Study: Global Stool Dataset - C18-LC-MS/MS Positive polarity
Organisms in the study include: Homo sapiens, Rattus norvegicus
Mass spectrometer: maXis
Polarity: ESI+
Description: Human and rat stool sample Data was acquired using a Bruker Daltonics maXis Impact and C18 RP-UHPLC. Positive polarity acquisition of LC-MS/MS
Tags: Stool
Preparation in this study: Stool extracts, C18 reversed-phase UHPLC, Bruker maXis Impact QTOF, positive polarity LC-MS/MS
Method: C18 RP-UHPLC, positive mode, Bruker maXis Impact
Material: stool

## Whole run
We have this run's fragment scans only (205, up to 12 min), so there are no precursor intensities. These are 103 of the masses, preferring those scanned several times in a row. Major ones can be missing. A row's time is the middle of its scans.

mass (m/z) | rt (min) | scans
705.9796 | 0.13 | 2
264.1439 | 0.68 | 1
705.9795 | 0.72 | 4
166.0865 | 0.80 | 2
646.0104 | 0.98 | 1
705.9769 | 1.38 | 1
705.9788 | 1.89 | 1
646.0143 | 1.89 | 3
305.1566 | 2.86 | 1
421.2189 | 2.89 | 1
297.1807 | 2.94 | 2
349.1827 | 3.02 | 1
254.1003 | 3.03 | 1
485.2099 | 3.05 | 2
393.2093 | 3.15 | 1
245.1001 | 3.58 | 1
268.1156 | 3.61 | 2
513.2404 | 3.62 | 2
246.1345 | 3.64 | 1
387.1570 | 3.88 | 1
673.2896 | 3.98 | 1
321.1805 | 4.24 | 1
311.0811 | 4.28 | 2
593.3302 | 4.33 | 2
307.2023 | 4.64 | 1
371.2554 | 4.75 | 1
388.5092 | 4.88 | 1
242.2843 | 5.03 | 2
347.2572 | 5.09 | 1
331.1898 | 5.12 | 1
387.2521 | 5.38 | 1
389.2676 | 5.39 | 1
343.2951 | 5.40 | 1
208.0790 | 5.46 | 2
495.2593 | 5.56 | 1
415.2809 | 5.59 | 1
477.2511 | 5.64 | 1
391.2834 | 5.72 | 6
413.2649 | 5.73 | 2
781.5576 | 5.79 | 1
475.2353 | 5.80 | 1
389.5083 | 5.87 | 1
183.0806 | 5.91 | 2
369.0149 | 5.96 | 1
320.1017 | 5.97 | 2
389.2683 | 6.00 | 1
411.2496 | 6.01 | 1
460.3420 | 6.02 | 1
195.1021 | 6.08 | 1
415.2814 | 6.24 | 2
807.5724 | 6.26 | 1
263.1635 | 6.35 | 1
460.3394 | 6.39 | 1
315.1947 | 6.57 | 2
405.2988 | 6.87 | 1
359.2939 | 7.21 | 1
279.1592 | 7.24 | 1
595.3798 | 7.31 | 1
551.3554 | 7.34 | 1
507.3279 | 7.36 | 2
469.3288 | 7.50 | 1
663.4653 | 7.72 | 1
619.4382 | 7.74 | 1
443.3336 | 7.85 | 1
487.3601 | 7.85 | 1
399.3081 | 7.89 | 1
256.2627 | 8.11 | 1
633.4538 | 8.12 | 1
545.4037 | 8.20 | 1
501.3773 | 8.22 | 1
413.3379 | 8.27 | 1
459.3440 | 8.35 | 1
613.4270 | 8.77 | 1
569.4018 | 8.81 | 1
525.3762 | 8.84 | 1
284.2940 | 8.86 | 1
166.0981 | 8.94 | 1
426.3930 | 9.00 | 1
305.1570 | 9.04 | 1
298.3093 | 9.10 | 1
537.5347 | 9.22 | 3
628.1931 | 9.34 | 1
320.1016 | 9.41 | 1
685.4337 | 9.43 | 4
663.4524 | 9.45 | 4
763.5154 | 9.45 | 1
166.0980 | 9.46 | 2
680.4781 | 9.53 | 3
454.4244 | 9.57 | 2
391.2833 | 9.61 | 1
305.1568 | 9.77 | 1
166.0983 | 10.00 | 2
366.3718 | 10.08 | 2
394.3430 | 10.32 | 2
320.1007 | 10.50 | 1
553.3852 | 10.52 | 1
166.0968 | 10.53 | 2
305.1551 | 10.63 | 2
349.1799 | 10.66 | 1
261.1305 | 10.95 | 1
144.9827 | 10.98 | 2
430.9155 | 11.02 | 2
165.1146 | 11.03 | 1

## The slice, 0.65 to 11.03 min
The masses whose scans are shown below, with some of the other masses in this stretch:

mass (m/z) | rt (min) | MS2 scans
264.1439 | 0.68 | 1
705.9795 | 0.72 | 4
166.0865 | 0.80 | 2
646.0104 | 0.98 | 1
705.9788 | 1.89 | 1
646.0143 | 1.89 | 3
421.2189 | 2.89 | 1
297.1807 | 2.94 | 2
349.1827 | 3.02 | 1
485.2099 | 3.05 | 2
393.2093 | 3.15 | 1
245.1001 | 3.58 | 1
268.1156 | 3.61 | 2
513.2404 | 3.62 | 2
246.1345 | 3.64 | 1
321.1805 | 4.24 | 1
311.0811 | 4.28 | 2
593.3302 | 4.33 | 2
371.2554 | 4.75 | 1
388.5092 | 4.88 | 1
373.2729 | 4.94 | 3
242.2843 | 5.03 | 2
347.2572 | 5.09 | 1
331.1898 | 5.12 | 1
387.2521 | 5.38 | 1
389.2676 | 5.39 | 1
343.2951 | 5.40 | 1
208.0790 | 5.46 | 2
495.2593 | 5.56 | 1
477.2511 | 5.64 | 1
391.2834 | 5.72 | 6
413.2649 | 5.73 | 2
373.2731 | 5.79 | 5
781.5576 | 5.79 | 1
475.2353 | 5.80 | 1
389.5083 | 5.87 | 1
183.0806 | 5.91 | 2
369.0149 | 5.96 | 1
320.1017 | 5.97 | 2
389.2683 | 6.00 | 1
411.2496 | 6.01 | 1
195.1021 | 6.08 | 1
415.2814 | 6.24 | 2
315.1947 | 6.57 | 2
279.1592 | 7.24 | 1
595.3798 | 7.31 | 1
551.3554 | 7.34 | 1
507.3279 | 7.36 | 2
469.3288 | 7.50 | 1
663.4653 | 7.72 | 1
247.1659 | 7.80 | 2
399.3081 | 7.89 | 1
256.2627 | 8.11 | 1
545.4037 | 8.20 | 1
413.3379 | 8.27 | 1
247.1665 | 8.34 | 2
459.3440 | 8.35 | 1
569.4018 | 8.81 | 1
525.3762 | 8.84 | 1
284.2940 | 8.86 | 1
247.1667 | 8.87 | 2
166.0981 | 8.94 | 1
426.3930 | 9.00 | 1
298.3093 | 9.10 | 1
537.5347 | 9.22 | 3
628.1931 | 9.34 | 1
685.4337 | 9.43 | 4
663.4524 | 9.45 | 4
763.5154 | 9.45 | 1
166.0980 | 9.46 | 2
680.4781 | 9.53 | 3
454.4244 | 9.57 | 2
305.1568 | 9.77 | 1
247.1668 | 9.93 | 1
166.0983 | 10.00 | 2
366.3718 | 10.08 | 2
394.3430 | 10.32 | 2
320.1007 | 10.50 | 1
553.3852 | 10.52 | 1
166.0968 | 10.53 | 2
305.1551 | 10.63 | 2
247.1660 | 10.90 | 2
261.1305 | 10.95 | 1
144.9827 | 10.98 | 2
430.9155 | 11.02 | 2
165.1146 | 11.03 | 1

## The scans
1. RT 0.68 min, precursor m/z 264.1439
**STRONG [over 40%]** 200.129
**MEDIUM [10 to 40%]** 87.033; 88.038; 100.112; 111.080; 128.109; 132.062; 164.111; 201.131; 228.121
Tentative composition C11H22NO6+.
Fragment ions: 88.038: C3H6NO2+; 100.112: C6H14N+; 111.080: C7H11O+; 200.129: C10H18NO3+ (CH2O2 + H2O lost); 228.121: C11H18NO4+ (2 H2O lost)

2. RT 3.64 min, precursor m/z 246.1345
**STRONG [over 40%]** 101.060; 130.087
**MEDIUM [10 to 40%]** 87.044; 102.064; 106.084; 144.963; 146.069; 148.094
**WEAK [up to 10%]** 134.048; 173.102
Tentative composition C11H20NO5+.
Fragment ions: 87.044: C4H7O2+; 101.060: C5H9O2+; 130.087: C6H12NO2+

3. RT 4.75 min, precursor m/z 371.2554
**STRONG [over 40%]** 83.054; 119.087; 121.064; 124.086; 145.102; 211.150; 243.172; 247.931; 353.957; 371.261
Tentative composition C24H35O3+. A better scan would help confirm this. Much of the strong signal is not assigned to this ion.

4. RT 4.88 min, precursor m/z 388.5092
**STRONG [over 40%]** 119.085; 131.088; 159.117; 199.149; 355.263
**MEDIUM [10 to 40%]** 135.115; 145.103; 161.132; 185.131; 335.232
Small ions: 161.132 C12H17+, 159.117 C12H15+, 119.085 C9H11+. Formula: undetermined. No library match.

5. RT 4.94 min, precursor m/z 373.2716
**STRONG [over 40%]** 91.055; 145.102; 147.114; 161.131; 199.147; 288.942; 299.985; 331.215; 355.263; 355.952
Composition C24H37O3+; not identified further. A better scan would help confirm this. Much of the strong signal is not assigned to this ion.

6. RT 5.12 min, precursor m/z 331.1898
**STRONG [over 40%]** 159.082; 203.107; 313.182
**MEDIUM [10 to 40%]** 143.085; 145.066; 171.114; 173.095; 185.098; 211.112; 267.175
Composition C20H27O4+; not identified further.
Fragment ions: 143.085: C11H11+; 173.095: C12H13O+; 203.107: C13H15O2+; 211.112: C15H15O+; 267.175: C19H23O+ (CH2O2 + H2O lost); 313.182: C20H25O3+ (H2O lost)

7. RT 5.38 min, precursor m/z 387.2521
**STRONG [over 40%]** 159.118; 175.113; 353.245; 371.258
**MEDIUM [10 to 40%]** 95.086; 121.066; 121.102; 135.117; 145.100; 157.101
Composition C24H35O4+; not identified further.
Fragment ions: 95.086: C7H11+; 121.102: C9H13+; 135.117: C10H15+; 145.100: C11H13+; 157.101: C12H13+; 159.118: C12H15+

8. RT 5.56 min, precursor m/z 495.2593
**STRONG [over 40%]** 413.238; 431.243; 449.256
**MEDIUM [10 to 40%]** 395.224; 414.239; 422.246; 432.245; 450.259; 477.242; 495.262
Tentative composition C26H39O9+. Much of the strong signal is not assigned to this ion.

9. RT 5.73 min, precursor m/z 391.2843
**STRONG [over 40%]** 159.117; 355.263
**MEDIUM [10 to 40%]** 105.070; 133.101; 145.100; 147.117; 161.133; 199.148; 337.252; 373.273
Level 2: C24H38O4 | [M+H]+ | CC(CCC(=O)O)C1CCC2C3CC(=O)C4CC(O)CCC4(C)C3CCC12C.
Fragment ions: 105.070: C8H9+; 133.101: C10H13+; 145.100: C11H13+; 147.117: C11H15+; 159.117: C12H15+; 161.133: C12H17+; 199.148: C15H19+; 337.252: C24H33O+ (3 H2O lost); 355.263: C24H35O2+ (2 H2O lost); 373.273: C24H37O3+ (H2O lost)

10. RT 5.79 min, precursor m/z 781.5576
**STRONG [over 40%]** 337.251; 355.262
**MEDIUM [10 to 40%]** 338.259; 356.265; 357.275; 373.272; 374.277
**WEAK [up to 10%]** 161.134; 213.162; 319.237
Elutes with scan 9, and together they fit one molecule, C24H38O4, as [M+H]+ there and [2M+H]+ here. So this ion is probably C48H77O8+.
Fragment ions: 213.162: C16H21+; 337.251: C24H33O+; 355.262: C24H35O2+; 357.275: C24H37O2+; 373.272: C24H37O3+

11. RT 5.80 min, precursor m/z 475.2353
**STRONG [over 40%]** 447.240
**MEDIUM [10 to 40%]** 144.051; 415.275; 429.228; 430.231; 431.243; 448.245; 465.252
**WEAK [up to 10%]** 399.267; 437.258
Precursor loses CO to 447.240, CO2 to 431.243, CH2O2 to 429.228. Formula: undetermined. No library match.

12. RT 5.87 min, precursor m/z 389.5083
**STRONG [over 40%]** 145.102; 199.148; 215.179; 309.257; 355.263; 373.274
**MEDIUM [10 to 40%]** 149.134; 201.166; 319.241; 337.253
Small ions: 145.102 C11H13+. Formula: undetermined. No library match.

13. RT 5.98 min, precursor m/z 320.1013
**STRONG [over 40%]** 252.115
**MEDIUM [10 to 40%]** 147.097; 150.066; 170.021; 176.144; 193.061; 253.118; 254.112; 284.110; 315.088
Formula: undetermined. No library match.

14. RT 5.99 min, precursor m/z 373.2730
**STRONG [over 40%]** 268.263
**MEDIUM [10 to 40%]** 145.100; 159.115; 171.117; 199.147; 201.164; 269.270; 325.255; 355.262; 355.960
This mass peaks at the same time as that of scan 9, and the two masses fit one molecule, C24H38O4, as [M+H]+ there and [M+H-H2O]+ here. The ion is then C24H37O3+.

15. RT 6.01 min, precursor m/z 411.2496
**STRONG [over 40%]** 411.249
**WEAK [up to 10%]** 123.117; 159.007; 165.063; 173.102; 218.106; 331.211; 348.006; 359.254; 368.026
Composition C24H36NaO4+; not identified further. This ion alone may not settle the call.

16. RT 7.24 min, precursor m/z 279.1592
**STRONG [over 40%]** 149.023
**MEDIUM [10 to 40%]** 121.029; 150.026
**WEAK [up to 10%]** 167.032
Ion C16H23O4+, likely [M+H]+ of C16H22O4; structure open. Class: Benzene and substituted derivatives. A better scan would help confirm this.
Fragment ions: 121.029: C7H5O2+; 149.023: C8H5O3+
Ranked candidates for C16H22O4 [M+H]+: Octyl hydrogen phthalate, CCCCCCCCOC(=O)c1ccccc1C(=O)O 0.09; Diisobutyl phthalate, CC(C)COC(=O)c1ccccc1C(=O)OCC(C)C 0.05; Dibutyl phthalate, CCCCOC(=O)c1ccccc1C(=O)OCCCC 0.04; Butyl isobutyl phthalate, CCCCOC(=O)c1ccccc1C(=O)OCC(C)C 0.03; not listed 0.79

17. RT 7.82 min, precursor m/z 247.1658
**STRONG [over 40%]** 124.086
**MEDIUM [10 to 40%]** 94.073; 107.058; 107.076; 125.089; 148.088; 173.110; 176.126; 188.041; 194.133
Tentative composition C12H19N6+. A better scan would help confirm this. Much of the strong signal is not assigned to this ion.

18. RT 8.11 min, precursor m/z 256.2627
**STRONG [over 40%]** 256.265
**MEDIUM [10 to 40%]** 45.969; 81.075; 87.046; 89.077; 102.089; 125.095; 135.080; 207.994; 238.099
Tentative composition C16H34NO+. A better scan would help confirm this.

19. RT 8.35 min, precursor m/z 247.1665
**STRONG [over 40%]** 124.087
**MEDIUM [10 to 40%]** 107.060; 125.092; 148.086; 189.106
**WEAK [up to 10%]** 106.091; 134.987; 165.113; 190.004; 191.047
Tentative composition C12H19N6+. A better scan would help confirm this.
Fragment ions: 107.060: C6H7N2+; 124.087: C6H10N3+; 148.086: C8H10N3+ (C4H9N3 lost); 165.113: C8H13N4+ (C4H6N2 lost)

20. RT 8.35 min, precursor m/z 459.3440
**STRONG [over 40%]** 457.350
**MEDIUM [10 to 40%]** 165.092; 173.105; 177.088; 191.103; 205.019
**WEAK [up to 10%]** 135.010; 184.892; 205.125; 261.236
Tentative composition C29H47O4+. A better scan would help confirm this. Much of the strong signal is not assigned to this ion.

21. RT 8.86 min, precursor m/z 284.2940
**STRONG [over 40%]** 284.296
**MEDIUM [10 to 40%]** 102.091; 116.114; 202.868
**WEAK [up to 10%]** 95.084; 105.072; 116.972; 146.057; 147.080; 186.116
Tentative composition C18H38NO+.

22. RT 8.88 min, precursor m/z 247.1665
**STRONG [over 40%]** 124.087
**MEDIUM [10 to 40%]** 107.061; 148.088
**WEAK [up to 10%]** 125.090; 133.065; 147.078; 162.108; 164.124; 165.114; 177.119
Composition C12H19N6+; not identified further. A better scan would help confirm this.
Fragment ions: 107.061: C6H7N2+; 124.087: C6H10N3+; 165.114: C8H13N4+ (C4H6N2 lost)

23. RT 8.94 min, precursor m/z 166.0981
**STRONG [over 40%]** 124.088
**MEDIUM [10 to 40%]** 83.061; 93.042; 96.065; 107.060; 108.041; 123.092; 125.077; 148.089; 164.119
Tentative composition C8H12N3O+.

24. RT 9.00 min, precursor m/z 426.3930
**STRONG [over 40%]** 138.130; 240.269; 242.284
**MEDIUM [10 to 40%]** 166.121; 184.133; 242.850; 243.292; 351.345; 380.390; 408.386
Tentative composition C26H52NO3+.

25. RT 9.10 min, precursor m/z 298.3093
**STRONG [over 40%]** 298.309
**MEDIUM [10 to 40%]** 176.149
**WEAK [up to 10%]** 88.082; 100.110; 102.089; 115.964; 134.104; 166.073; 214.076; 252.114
Tentative composition C19H40NO+. A better scan would help confirm this.

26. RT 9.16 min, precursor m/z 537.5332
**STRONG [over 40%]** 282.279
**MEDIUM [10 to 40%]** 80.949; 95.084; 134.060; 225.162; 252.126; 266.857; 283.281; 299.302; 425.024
Tentative composition C34H69N2O2+. Much of the strong signal is not assigned to this ion.

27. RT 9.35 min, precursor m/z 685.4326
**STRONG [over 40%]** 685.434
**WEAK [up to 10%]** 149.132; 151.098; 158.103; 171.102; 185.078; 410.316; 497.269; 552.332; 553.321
Tentative composition C42H63NaO4P+. This ion alone may not settle the call.

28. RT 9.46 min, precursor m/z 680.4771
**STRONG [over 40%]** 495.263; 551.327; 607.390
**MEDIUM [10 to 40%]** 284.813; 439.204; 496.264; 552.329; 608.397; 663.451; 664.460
Likely Tris(2,4-di-tert-butylphenyl)phosphate, CC(C)(C)c1ccc(OP(=O)(Oc2ccc(C(C)(C)C)cc2C(C)(C)C)Oc2ccc(C(C)(C)C)cc2C(C)(C)C)c(C(C)(C)C)c1 (C42H63O4P, [M+NH4]+).
Fragment ions: 439.204: C26H32O4P+; 495.263: C30H40O4P+; 551.327: C34H48O4P+; 607.390: C38H56O4P+ (C4H11N lost); 663.451: C42H64O4P+ (NH3 lost)
Ranked candidates for C42H63O4P [M+NH4]+: Tris(2,4-di-tert-butylphenyl)phosphate, CC(C)(C)c1ccc(OP(=O)(Oc2ccc(C(C)(C)C)cc2C(C)(C)C)Oc2ccc(C(C)(C)C)cc2C(C)(C)C)c(C(C)(C)C)c1 0.71; not listed 0.29

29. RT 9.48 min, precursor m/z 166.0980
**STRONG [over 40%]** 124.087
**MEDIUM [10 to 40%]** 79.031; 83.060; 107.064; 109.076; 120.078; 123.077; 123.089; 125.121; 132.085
Tentative composition C8H12N3O+.

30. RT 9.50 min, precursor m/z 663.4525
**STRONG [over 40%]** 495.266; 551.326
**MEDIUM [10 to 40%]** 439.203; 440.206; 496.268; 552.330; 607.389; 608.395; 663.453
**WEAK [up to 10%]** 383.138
Elutes with scan 28, and together they fit one molecule, C42H63O4P, as [M+NH4]+ there and [M+H]+ here. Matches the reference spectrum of Tris(2,4-di-tert-butylphenyl)phosphate. Formula C42H63O4P, ion [M+H]+, structure CC(C)(C)c1ccc(OP(=O)(Oc2ccc(C(C)(C)C)cc2C(C)(C)C)Oc2ccc(C(C)(C)C)cc2C(C)(C)C)c(C(C)(C)C)c1.
Fragment ions: 383.138: C22H24O4P+; 439.203: C26H32O4P+; 495.266: C30H40O4P+; 551.326: C34H48O4P+; 607.389: C38H56O4P+ (C4H8 lost); 663.453: C42H64O4P+ precursor

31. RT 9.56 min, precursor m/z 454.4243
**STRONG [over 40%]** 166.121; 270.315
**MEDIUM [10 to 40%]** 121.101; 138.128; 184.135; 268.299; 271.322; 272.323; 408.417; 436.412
Tentatively 10-(octadecylamino)-10-oxodecanoic acid, CCCCCCCCCCCCCCCCCCNC(=O)CCCCCCCCC(=O)O or a related isomer (C28H55NO3, [M+H]+).
Fragment ions: 121.101: C9H13+; 138.128: C9H16N+; 166.121: C10H16NO+; 268.299: C18H38N+; 270.315: C18H40N+; 408.417: C27H54NO+ (CH2O2 lost); 436.412: C28H54NO2+ (H2O lost)

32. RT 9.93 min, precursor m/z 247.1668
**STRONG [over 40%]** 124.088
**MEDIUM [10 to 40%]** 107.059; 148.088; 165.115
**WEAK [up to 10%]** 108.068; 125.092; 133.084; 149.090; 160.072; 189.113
Tentative composition C16H23O2+. A better scan would help confirm this.

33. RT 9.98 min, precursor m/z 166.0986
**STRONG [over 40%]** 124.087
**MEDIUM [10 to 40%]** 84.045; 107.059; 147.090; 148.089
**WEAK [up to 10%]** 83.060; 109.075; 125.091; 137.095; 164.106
Ion C8H12N3O+, likely [M+H]+ of C8H11N3O; structure open. A better scan would help confirm this.
Fragment ions: 83.060: C4H7N2+ (C4H5NO lost); 84.045: C4H6NO+ (C4H6N2 lost); 109.075: C6H9N2+ (C2H3NO lost); 124.087: C6H10N3+ (C2H2O lost)

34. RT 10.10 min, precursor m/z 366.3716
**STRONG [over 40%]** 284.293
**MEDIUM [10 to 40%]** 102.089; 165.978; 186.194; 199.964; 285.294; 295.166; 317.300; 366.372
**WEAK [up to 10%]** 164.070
Tentative composition C24H48NO+.

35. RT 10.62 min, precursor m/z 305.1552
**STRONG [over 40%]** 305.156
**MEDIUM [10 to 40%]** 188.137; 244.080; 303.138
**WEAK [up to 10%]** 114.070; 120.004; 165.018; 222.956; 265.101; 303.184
Formula: undetermined. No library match.

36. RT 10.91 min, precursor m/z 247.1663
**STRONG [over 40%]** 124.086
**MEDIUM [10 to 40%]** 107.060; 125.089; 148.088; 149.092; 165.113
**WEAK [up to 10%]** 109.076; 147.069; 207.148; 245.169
Composition C12H19N6+; not identified further. A better scan would help confirm this.
Fragment ions: 107.060: C6H7N2+; 109.076: C6H9N2+; 124.086: C6H10N3+; 148.088: C8H10N3+ (C4H9N3 lost); 165.113: C8H13N4+ (C4H6N2 lost)

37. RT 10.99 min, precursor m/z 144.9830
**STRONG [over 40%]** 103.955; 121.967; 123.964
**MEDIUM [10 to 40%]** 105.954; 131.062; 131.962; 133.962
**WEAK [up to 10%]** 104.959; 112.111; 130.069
Likely inorganic or metal-containing ion.

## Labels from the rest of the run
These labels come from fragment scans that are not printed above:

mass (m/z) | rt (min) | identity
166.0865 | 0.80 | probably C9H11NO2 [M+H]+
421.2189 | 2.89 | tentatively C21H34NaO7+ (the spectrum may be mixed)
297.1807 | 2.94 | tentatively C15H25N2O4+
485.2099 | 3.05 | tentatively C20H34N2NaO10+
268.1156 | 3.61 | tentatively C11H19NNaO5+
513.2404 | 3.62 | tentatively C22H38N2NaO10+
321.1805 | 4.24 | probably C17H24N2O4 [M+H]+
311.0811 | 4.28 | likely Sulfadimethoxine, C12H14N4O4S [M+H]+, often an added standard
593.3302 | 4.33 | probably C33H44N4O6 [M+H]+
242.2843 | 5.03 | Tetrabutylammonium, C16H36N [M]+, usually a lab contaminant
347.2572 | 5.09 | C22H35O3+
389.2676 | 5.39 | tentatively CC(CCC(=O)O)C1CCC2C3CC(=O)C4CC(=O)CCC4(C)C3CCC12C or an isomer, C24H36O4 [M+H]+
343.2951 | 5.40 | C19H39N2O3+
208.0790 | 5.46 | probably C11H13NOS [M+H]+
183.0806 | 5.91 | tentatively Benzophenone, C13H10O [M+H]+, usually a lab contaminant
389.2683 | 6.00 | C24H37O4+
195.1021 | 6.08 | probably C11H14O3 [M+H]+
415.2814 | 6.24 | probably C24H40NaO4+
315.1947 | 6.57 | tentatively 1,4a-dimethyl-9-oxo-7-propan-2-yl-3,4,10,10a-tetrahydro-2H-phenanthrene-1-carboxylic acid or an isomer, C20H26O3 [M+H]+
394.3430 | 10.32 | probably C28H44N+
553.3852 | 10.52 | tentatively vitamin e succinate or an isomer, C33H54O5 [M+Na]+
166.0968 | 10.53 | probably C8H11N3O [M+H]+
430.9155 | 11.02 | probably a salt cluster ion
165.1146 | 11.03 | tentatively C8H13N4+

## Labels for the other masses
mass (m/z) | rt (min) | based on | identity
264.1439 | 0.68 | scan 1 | tentatively C11H22NO6+
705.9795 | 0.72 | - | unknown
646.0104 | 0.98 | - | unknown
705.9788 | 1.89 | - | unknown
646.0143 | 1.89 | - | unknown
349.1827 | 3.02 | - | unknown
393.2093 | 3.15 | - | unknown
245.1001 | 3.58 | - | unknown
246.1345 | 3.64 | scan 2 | tentatively C11H20NO5+
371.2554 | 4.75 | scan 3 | tentatively C24H35O3+ (the spectrum may be mixed)
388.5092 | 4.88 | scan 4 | unknown
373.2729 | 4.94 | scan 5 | probably C24H37O3+ (the spectrum may be mixed)
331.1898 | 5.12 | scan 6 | C20H27O4+
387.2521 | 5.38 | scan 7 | C24H35O4+
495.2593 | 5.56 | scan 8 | tentatively C26H39O9+ (the spectrum may be mixed)
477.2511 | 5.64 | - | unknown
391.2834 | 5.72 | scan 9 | putatively CC(CCC(=O)O)C1CCC2C3CC(=O)C4CC(O)CCC4(C)C3CCC12C, C24H38O4 [M+H]+
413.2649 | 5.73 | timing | probably [M+Na]+ of the molecule that gives 391.2834 (C24H38O4)
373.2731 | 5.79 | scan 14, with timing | probably [M+H-H2O]+ of the molecule that gives 391.2834 (C24H38O4)
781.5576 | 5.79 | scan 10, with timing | probably [2M+H]+ of the molecule that gives 391.2834 (C24H38O4)
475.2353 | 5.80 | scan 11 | unknown
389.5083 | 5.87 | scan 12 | unknown
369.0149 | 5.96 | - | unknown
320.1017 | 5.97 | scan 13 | unknown
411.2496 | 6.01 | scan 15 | probably C24H36NaO4+
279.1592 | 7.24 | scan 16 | probably C16H22O4 [M+H]+
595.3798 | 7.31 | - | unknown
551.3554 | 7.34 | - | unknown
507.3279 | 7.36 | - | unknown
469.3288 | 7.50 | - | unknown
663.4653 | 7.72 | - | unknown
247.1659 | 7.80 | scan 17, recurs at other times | tentatively C12H19N6+ (the spectrum may be mixed) (perhaps background, or a peak's tail)
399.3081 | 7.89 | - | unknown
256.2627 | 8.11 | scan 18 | tentatively C16H34NO+
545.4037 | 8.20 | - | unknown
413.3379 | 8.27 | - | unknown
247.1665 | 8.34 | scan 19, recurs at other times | tentatively C12H19N6+ (perhaps background, or a peak's tail)
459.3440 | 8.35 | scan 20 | tentatively C29H47O4+ (the spectrum may be mixed)
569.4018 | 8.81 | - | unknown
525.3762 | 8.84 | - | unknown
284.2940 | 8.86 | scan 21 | tentatively C18H38NO+
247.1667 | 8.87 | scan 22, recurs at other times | probably C12H19N6+ (perhaps background, or a peak's tail)
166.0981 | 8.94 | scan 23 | tentatively C8H12N3O+
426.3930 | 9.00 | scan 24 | tentatively C26H52NO3+
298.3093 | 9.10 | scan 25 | tentatively C19H40NO+
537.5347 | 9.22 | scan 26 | tentatively C34H69N2O2+ (the spectrum may be mixed)
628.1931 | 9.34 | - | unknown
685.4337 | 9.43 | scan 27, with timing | probably [M+Na]+ of the molecule that gives 663.4524 (putatively Tris(2,4-di-tert-butylphenyl)phosphate), usually a lab contaminant
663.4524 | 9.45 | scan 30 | putatively Tris(2,4-di-tert-butylphenyl)phosphate, C42H63O4P [M+H]+, usually a lab contaminant
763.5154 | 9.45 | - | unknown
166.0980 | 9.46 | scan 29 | tentatively C8H12N3O+
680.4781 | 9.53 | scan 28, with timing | probably [M+NH4]+ of the molecule that gives 663.4524 (putatively Tris(2,4-di-tert-butylphenyl)phosphate), usually a lab contaminant
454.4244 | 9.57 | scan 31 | tentatively 10-(octadecylamino)-10-oxodecanoic acid or an isomer, C28H55NO3 [M+H]+, usually a lab contaminant
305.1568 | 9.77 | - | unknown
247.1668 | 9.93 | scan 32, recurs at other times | tentatively C16H23O2+ (perhaps background, or a peak's tail)
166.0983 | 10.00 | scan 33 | probably C8H11N3O [M+H]+
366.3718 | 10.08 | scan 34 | tentatively C24H48NO+
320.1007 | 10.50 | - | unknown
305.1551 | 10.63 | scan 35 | unknown
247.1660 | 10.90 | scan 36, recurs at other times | probably C12H19N6+ (perhaps background, or a peak's tail)
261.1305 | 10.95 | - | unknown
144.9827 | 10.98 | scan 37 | probably an inorganic or metal-containing ion

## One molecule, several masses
- At 5.72 min, 4 masses probably come from one molecule, putatively CC(CCC(=O)O)C1CCC2C3CC(=O)C4CC(O)CCC4(C)C3CCC12C (C24H38O4): 391.2834 [M+H]+, 413.2649 [M+Na]+, 373.2731 [M+H-H2O]+ and 781.5576 [2M+H]+.
- At 9.45 min, 3 masses probably come from one molecule, putatively Tris(2,4-di-tert-butylphenyl)phosphate (C42H63O4P), usually a lab contaminant: 663.4524 [M+H]+, 685.4337 [M+Na]+ and 680.4781 [M+NH4]+.